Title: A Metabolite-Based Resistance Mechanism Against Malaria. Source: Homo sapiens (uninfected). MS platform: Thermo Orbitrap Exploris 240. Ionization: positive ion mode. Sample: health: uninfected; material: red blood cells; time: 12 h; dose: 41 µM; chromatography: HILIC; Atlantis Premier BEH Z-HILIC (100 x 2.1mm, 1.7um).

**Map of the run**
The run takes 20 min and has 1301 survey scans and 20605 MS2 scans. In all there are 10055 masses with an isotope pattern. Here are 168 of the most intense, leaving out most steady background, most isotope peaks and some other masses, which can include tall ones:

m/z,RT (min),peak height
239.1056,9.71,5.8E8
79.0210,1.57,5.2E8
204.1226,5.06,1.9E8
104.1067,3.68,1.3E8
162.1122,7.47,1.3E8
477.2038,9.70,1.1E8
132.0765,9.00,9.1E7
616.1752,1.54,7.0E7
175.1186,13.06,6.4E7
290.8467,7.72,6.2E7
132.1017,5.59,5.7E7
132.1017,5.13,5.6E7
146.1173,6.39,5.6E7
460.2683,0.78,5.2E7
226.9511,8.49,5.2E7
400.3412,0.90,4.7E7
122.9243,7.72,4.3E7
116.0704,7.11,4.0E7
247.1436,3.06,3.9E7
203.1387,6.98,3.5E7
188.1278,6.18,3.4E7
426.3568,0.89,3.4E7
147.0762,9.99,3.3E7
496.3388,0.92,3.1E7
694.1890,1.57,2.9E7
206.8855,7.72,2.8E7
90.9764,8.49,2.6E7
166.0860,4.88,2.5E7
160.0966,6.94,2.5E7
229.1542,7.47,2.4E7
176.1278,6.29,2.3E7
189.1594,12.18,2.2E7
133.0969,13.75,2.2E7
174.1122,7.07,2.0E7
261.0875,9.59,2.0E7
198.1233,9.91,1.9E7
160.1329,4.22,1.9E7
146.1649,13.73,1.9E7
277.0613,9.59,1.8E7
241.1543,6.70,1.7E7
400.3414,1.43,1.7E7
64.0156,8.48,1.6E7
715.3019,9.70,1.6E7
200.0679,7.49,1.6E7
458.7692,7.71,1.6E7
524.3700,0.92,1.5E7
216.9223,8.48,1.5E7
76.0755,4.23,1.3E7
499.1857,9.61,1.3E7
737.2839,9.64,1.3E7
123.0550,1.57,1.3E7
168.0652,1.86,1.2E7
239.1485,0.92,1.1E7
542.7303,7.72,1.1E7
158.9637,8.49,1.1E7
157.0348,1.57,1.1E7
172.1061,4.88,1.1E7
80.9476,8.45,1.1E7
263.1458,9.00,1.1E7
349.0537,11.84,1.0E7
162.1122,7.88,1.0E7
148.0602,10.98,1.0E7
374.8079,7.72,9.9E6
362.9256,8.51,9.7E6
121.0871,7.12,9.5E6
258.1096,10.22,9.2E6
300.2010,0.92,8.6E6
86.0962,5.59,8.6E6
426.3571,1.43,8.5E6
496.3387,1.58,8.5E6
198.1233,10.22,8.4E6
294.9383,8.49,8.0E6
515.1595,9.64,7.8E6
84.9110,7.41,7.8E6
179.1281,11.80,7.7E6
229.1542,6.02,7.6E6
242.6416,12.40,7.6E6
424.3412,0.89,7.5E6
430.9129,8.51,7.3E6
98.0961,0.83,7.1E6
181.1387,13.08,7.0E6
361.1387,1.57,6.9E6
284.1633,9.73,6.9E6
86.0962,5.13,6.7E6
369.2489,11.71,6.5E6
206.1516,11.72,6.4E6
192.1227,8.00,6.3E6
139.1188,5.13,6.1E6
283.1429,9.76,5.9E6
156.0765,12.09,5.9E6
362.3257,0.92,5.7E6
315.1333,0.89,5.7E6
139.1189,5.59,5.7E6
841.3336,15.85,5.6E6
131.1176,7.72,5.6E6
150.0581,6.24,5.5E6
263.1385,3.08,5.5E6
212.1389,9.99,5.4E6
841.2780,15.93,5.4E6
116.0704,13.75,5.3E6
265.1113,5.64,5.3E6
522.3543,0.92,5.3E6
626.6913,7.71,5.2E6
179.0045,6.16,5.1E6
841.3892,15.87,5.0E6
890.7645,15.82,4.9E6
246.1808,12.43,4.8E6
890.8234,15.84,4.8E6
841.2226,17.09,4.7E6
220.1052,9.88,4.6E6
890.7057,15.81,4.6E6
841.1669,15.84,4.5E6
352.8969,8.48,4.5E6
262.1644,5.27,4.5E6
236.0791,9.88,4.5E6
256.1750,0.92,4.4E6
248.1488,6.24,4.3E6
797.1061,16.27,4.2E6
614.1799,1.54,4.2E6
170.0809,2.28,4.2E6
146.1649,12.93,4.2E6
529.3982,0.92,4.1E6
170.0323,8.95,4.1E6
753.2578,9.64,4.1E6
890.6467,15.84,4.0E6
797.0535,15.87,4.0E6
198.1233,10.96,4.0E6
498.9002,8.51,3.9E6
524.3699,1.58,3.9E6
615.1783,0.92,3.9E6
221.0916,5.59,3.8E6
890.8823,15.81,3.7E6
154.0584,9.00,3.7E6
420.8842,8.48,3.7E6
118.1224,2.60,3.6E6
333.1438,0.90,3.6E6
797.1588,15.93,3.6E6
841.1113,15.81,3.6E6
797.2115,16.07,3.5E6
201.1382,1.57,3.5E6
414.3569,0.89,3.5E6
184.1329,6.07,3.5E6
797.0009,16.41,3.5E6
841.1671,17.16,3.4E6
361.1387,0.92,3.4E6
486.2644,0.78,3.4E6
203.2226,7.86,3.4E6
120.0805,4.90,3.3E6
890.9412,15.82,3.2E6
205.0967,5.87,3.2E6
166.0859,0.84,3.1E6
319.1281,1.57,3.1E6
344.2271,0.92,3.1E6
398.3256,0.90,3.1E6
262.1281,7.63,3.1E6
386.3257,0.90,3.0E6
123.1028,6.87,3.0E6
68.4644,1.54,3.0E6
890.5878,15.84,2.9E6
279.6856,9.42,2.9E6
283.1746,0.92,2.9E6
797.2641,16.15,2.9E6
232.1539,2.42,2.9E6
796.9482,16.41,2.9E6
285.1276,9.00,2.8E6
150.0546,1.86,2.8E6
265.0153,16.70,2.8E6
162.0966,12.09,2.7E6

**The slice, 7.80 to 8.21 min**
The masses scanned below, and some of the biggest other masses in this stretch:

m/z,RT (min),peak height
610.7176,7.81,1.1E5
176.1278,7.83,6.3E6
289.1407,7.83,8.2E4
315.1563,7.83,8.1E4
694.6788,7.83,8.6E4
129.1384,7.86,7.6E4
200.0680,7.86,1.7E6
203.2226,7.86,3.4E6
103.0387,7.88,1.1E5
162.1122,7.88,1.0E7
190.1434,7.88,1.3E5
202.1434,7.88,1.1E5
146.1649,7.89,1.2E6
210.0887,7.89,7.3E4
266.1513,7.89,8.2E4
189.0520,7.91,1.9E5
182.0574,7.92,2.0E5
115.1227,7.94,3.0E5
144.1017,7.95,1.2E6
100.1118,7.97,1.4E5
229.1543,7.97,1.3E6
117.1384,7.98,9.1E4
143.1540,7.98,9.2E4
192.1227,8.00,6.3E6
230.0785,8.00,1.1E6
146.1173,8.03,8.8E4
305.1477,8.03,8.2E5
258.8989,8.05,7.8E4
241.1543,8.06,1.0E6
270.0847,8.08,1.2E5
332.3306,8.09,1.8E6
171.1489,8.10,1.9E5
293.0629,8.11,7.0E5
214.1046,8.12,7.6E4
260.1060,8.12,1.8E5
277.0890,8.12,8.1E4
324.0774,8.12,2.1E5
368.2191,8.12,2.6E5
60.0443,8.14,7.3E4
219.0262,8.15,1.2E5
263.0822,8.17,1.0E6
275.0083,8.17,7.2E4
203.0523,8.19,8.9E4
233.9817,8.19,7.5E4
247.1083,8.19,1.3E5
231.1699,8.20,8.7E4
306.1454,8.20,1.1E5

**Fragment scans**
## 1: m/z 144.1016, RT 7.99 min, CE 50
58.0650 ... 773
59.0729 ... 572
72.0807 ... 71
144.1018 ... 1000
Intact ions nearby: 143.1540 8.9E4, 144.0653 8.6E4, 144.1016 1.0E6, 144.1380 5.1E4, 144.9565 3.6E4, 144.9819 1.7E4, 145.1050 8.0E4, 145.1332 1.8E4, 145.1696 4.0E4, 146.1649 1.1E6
Ion formula C7H14NO2+; adduct and structure open.
Peak assignments: 58.0650: C3H8N+ loss of C4H6O2; 72.0807: C4H10N+ loss of C3H4O2; 144.1018: precursor

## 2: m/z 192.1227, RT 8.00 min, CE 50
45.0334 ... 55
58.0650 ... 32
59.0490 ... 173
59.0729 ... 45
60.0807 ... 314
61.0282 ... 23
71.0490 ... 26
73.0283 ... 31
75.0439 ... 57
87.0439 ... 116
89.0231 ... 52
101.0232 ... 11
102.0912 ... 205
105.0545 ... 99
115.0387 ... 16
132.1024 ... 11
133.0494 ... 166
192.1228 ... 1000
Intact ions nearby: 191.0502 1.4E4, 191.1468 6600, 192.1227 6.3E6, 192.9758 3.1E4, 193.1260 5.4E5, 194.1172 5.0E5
Likely formula C8H18NO4 ([M]+, ion C8H18NO4+).
Possible structures for C8H18NO4 [M]+ (probability): COC(C(=O)O)C(O)C[N+](C)(C)C (in silico): 15%; COC(=O)C(O)C(O)C[N+](C)(C)C (in silico): 4%; not listed: 81%
Peak assignments: 45.0334: C2H5O+ loss of C6H13NO3; 58.0650: C3H8N+ loss of C5H10O4; 59.0490: C3H7O+ loss of C5H11NO3; 60.0807: C3H10N+ loss of C5H8O4; 61.0282: C2H5O2+ loss of C6H13NO2; 71.0490: C4H7O+ loss of C4H11NO3; 73.0283: C3H5O2+ loss of C5H13NO2; 75.0439: C3H7O2+ loss of C5H11NO2; 87.0439: C4H7O2+ loss of C4H11NO2; 89.0231: C3H5O3+ loss of C5H13NO; 102.0912: C5H12NO+ loss of C3H6O3; 105.0545: C4H9O3+ loss of C4H9NO; 115.0387: C5H7O3+; 133.0494: C5H9O4+ loss of C3H9N; 192.1228: precursor

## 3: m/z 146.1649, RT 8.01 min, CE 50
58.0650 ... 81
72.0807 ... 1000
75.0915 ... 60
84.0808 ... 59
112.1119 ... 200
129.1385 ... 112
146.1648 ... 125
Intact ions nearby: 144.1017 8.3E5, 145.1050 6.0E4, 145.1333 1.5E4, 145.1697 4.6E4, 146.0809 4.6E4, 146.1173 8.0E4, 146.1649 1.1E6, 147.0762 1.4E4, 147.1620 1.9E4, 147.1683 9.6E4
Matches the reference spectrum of spermidine. Formula C7H19N3, ion [M+H]+, structure NCCCCNCCCN.
Peak assignments: 58.0650: C3H8N+ loss of C4H12N2; 72.0807: C4H10N+ loss of C3H10N2; 75.0915: C3H11N2+ loss of C4H9N; 129.1385: C7H17N2+ loss of NH3; 146.1648: precursor

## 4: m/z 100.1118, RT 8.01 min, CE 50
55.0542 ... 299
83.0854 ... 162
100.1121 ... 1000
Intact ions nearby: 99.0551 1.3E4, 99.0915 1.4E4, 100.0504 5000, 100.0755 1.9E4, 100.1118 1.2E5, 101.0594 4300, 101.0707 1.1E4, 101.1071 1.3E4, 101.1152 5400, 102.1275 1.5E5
Ion formula C6H14N+; adduct and structure open.
Peak assignments: 55.0542: C4H7+ loss of C2H7N; 83.0854: C6H11+ loss of NH3; 100.1121: precursor

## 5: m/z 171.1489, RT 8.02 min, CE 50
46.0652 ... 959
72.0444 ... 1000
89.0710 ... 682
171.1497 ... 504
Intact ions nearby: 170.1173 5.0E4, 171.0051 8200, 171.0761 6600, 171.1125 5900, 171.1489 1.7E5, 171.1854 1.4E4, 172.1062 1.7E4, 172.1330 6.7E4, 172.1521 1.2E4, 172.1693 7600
Best structure, with high confidence: 3-Cyclohexyl-1,1-dimethylurea, CN(C)C(=O)NC1CCCCC1 (C9H18N2O, [M+H]+). Class: Organic carbonic acids and derivatives.
Possible structures for C9H18N2O [M+H]+ (probability): 3-Cyclohexyl-1,1-dimethylurea, CN(C)C(=O)NC1CCCCC1: 90%; not listed: 10%
Peak assignments: 46.0652: C2H8N+ loss of C7H11NO; 72.0444: C3H6NO+ loss of C6H13N; 89.0710: C3H9N2O+ loss of C6H10; 171.1497: precursor

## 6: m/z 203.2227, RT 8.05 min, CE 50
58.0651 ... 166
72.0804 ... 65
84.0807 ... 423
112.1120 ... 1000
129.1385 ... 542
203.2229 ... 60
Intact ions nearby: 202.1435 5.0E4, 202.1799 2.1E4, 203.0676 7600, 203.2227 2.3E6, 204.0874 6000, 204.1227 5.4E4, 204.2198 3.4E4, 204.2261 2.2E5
C10H26N4, seen as [M+H]+. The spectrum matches Spermine, NCCCNCCCCNCCCN (MSI level 2).
Peak assignments: 58.0651: C3H8N+ loss of C7H19N3; 72.0804: C4H10N+ loss of C6H17N3; 84.0807: C5H10N+; 129.1385: C7H17N2+ loss of C3H10N2; 203.2229: precursor

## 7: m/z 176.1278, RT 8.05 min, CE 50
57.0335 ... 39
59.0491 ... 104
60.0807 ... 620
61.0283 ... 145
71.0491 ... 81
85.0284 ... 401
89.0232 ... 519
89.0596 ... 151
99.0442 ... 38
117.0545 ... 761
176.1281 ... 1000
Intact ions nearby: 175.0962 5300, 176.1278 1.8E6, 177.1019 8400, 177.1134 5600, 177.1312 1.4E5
Ion formula C8H18NO3+; adduct and structure open.
Peak assignments: 57.0335: C3H5O+ loss of C5H13NO2; 59.0491: C3H7O+ loss of C5H11NO2; 60.0807: C3H10N+ loss of C5H8O3; 61.0283: C2H5O2+ loss of C6H13NO; 71.0491: C4H7O+ loss of C4H11NO2; 85.0284: C4H5O2+; 89.0232: C3H5O3+ loss of C5H13N; 89.0596: C4H9O2+ loss of C4H9NO; 99.0442: C5H7O2+; 117.0545: C5H9O3+ loss of C3H9N; 176.1281: precursor

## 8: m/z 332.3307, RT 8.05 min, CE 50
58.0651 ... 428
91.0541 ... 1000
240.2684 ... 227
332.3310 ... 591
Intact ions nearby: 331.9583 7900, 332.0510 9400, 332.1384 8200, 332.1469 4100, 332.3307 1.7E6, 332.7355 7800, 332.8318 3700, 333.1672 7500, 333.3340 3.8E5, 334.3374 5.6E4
Benzyl-dimethyl-tetradecylammonium, CCCCCCCCCCCCCC[N+](C)(C)Cc1ccccc1 or a close isomer (C23H42N, [M]+).
Peak assignments: 58.0651: C3H8N+; 91.0541: C7H7+; 240.2684: C16H34N+ loss of C7H8; 332.3310: precursor

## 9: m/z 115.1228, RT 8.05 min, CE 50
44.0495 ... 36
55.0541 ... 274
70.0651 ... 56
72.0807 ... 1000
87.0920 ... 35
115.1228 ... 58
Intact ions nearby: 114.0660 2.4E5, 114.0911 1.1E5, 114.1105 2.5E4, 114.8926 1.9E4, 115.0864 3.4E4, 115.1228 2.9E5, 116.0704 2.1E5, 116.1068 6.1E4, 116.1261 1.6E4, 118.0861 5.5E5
Likely formula C6H14N2 ([M+H]+, ion C6H15N2+).
Possible structures for C6H14N2 [M+H]+ (probability): 2,4,5-trimethylimidazolidine, CC1NC(C)C(C)N1: 5%; 2-methyl-1,3-diazepane, CC1NCCCCN1: 4%; N'-ethenylbutane-1,4-diamine, C=CNCCCCN: 4%; 2-(aziridin-1-yl)-2-methylpropan-1-amine, CC(C)(CN)N1CC1: 3%; not listed: 84%
Peak assignments: 55.0541: C4H7+ loss of C2H8N2; 70.0651: C4H8N+ loss of C2H7N; 72.0807: C4H10N+ loss of C2H5N; 115.1228: precursor

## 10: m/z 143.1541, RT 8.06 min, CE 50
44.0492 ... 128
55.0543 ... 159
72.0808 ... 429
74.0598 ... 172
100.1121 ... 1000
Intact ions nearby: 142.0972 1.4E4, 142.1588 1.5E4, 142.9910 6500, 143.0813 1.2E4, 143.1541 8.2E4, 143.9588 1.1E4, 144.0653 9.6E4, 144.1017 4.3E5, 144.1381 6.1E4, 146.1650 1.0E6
Ion formula C8H19N2+; adduct and structure open.
Peak assignments: 44.0492: C2H6N+ loss of C6H13N; 55.0543: C4H7+ loss of C4H12N2; 72.0808: C4H10N+ loss of C4H9N; 100.1121: C6H14N+ loss of C2H5N

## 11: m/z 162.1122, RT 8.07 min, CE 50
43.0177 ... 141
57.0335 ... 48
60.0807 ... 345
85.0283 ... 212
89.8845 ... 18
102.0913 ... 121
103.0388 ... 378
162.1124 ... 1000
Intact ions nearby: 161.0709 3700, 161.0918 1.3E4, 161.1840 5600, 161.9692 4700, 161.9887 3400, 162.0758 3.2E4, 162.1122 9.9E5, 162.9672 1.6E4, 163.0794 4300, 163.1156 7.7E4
Ion formula C7H16NO3+; adduct and structure open.
Peak assignments: 43.0177: C2H3O+ loss of C5H13NO2; 57.0335: C3H5O+ loss of C4H11NO2; 60.0807: C3H10N+ loss of C4H6O3; 85.0283: C4H5O2+; 102.0913: C5H12NO+ loss of C2H4O2; 103.0388: C4H7O3+ loss of C3H9N; 162.1124: precursor

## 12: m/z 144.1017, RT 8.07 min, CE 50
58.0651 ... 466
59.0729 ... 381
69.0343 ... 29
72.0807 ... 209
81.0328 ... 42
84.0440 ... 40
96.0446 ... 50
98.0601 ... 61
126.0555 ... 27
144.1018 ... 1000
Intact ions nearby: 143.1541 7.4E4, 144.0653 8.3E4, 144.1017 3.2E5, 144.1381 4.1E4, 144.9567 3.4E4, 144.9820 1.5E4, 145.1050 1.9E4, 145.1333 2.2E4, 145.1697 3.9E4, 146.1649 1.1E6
Ion formula C7H14NO2+; adduct and structure open.
Peak assignments: 58.0651: C3H8N+ loss of C4H6O2; 69.0343: C4H5O+ loss of C3H9NO; 72.0807: C4H10N+ loss of C3H4O2; 81.0328: C5H5O+; 84.0440: C4H6NO+ loss of C3H8O; 96.0446: C5H6NO+; 98.0601: C5H8NO+ loss of C2H6O; 144.1018: precursor

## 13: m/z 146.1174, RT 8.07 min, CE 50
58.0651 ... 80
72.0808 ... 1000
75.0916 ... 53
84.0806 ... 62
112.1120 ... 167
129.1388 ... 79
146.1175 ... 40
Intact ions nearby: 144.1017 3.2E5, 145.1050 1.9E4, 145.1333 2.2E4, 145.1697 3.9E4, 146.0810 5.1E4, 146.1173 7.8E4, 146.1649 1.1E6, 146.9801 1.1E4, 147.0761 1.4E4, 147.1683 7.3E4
Ion formula C7H16NO2+; adduct and structure open.
Peak assignments: 58.0651: C3H8N+ loss of C4H8O2; 72.0808: C4H10N+ loss of C3H6O2; 84.0806: C5H10N+ loss of C2H6O2; 146.1175: precursor

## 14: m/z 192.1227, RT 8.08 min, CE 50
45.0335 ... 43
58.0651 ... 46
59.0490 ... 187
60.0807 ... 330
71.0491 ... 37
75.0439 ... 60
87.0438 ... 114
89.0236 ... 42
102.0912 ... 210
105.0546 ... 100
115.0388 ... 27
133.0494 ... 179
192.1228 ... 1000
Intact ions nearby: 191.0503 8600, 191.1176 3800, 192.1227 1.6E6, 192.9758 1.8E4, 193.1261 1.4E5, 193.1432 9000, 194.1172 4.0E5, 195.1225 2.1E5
Likely formula C8H18NO4 ([M]+, ion C8H18NO4+).
Possible structures for C8H18NO4 [M]+ (probability): COC(C(=O)O)C(O)C[N+](C)(C)C (in silico): 15%; COC(=O)C(O)C(O)C[N+](C)(C)C (in silico): 4%; not listed: 81%
Peak assignments: 45.0335: C2H5O+ loss of C6H13NO3; 58.0651: C3H8N+ loss of C5H10O4; 59.0490: C3H7O+ loss of C5H11NO3; 60.0807: C3H10N+ loss of C5H8O4; 71.0491: C4H7O+ loss of C4H11NO3; 75.0439: C3H7O2+ loss of C5H11NO2; 87.0438: C4H7O2+ loss of C4H11NO2; 89.0236: C3H5O3+ loss of C5H13NO; 102.0912: C5H12NO+ loss of C3H6O3; 105.0546: C4H9O3+ loss of C4H9NO; 115.0388: C5H7O3+; 133.0494: C5H9O4+ loss of C3H9N; 192.1228: precursor

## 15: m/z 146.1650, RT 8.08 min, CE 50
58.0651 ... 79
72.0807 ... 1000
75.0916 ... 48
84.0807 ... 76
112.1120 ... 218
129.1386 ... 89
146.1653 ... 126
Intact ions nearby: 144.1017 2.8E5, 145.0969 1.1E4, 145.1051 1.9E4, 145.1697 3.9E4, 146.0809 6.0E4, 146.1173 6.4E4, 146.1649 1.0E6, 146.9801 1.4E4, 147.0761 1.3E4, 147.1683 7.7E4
Level 2: spermidine | C7H19N3 | [M+H]+ | NCCCCNCCCN.
Peak assignments: 58.0651: C3H8N+ loss of C4H12N2; 72.0807: C4H10N+ loss of C3H10N2; 75.0916: C3H11N2+ loss of C4H9N; 129.1386: C7H17N2+ loss of NH3; 146.1653: precursor

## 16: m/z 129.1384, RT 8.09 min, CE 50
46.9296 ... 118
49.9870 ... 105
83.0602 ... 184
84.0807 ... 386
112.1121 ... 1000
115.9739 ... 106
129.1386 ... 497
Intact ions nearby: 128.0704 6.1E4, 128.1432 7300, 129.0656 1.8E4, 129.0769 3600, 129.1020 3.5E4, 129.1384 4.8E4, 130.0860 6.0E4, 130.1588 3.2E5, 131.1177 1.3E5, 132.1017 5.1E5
Elutes with scan 6, which has this ion among its fragments, so it may be a piece formed before the scan. From this scan alone: Ion formula C7H17N2+; adduct and structure open. May be an in-source fragment.
Peak assignments: 84.0807: C5H10N+ loss of C2H7N; 112.1121: C7H14N+ loss of NH3; 129.1386: precursor

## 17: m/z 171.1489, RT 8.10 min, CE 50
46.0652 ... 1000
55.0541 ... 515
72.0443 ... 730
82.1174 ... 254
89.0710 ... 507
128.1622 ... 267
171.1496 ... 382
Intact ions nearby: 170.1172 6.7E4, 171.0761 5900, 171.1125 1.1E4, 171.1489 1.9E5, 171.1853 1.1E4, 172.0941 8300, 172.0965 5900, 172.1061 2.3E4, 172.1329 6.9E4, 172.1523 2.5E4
Likely formula C9H18N2O ([M+H]+, ion C9H19N2O+).
Possible structures for C9H18N2O [M+H]+ (probability): 3-Cyclohexyl-1,1-dimethylurea, CN(C)C(=O)NC1CCCCC1: 30%; not listed: 70%
Peak assignments: 46.0652: C2H8N+ loss of C7H11NO; 55.0541: C4H7+ loss of C5H12N2O; 72.0443: C3H6NO+ loss of C6H13N; 89.0710: C3H9N2O+ loss of C6H10; 171.1496: precursor

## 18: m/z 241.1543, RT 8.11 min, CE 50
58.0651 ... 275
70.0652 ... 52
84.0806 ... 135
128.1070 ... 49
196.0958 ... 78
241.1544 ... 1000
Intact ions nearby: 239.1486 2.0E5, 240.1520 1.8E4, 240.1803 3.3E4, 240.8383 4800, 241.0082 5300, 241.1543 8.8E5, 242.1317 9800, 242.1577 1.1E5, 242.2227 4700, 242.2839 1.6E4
Ion formula C12H21N2O3+; adduct and structure open.
Peak assignments: 58.0651: C3H8N+ loss of C9H13NO3; 70.0652: C4H8N+ loss of C8H13NO3; 84.0806: C5H10N+ loss of C7H11NO3; 128.1070: C7H14NO+ loss of C5H7NO2; 196.0958: C10H14NO3+ loss of C2H7N; 241.1544: precursor

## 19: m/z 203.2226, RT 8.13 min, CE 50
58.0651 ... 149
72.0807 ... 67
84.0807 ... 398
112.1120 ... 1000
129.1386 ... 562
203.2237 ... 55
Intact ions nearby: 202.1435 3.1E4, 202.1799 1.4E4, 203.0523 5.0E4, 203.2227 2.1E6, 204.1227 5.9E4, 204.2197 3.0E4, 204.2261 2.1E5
[M+H]+, C10H26N4, NCCCNCCCCNCCCN, Spermine [level 2].
Peak assignments: 58.0651: C3H8N+ loss of C7H19N3; 72.0807: C4H10N+ loss of C6H17N3; 84.0807: C5H10N+; 129.1386: C7H17N2+ loss of C3H10N2; 203.2237: precursor

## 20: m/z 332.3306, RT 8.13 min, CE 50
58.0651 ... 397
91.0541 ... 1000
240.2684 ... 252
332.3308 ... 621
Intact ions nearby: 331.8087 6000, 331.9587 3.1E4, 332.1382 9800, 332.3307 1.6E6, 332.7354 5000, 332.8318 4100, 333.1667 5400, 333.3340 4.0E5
Ion formula C23H42N+; adduct and structure open. Class: Benzene and substituted derivatives.
Peak assignments: 58.0651: C3H8N+; 91.0541: C7H7+; 240.2684: C16H34N+ loss of C7H8; 332.3308: precursor

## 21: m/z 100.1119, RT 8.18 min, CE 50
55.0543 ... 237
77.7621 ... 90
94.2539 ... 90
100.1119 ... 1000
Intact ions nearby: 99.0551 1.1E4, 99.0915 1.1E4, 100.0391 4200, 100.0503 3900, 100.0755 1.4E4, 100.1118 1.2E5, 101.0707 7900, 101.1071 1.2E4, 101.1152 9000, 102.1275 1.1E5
Appears at about the same time as scan 10, which has this ion among its fragments, so it may be a piece broken off in the ion source. Without that clue: Ion formula C6H14N+; adduct and structure open. A better scan would help confirm this.
Peak assignments: 55.0543: C4H7+ loss of C2H7N; 100.1119: precursor

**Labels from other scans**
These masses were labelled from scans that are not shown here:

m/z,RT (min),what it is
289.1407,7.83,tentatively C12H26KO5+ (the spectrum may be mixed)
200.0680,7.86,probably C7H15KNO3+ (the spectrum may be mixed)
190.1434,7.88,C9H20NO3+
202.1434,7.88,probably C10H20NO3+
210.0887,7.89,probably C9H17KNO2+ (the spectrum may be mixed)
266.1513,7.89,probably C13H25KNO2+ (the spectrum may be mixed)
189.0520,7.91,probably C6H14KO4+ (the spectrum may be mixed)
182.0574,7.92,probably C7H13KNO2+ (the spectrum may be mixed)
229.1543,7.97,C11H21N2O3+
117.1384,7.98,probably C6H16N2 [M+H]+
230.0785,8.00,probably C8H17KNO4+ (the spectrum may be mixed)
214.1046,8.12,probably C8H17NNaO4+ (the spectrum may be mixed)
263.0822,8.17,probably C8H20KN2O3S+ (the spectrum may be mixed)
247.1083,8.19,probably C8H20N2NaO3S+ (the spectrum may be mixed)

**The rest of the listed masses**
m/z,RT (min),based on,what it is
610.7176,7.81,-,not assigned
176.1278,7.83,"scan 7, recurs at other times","C8H18NO3+ (perhaps background, or a peak's tail)"
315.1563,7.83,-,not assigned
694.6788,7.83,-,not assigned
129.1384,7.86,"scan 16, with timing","C7H17N2+, probably an in-source fragment of the molecule that gives 203.2226 (putatively Spermine)"
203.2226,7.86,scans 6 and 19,"putatively Spermine, C10H26N4 [M+H]+"
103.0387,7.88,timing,probably an in-source fragment of the molecule that gives 162.1122 (C7H16NO3+)
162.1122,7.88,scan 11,C7H16NO3+
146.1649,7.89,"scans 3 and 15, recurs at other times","putatively spermidine, C7H19N3 [M+H]+ (perhaps background, or a peak's tail)"
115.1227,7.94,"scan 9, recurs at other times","probably C6H14N2 [M+H]+ (perhaps background, or a peak's tail)"
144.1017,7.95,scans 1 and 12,C7H14NO2+
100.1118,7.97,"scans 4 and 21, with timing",probably [M+H-NH3]+ of the molecule that gives 117.1384 (C6H16N2)
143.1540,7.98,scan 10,C8H19N2+
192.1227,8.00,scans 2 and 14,probably C8H18NO4 [M]+
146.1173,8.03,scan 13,C7H16NO2+
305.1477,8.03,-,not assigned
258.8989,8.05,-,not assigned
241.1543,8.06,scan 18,C12H21N2O3+
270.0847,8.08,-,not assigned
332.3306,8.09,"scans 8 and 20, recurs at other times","Benzyl-dimethyl-tetradecylammonium or an isomer, C23H42N [M]+, usually a lab contaminant (perhaps background, or a peak's tail)"
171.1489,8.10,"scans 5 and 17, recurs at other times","3-Cyclohexyl-1,1-dimethylurea, C9H18N2O [M+H]+ (perhaps background, or a peak's tail)"
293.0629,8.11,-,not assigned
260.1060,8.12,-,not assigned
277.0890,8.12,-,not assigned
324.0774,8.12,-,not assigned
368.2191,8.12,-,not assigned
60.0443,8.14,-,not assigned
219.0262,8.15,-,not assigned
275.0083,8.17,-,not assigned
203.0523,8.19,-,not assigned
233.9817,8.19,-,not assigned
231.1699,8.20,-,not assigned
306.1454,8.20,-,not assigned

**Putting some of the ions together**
- At 7.86 min, 2 masses probably come from one molecule, putatively Spermine (C10H26N4): 203.2226 [M+H]+ and 129.1384 fragment.
- At 7.98 min, 2 masses probably come from one molecule, C6H16N2: 117.1384 [M+H]+ and 100.1118 [M+H-NH3]+.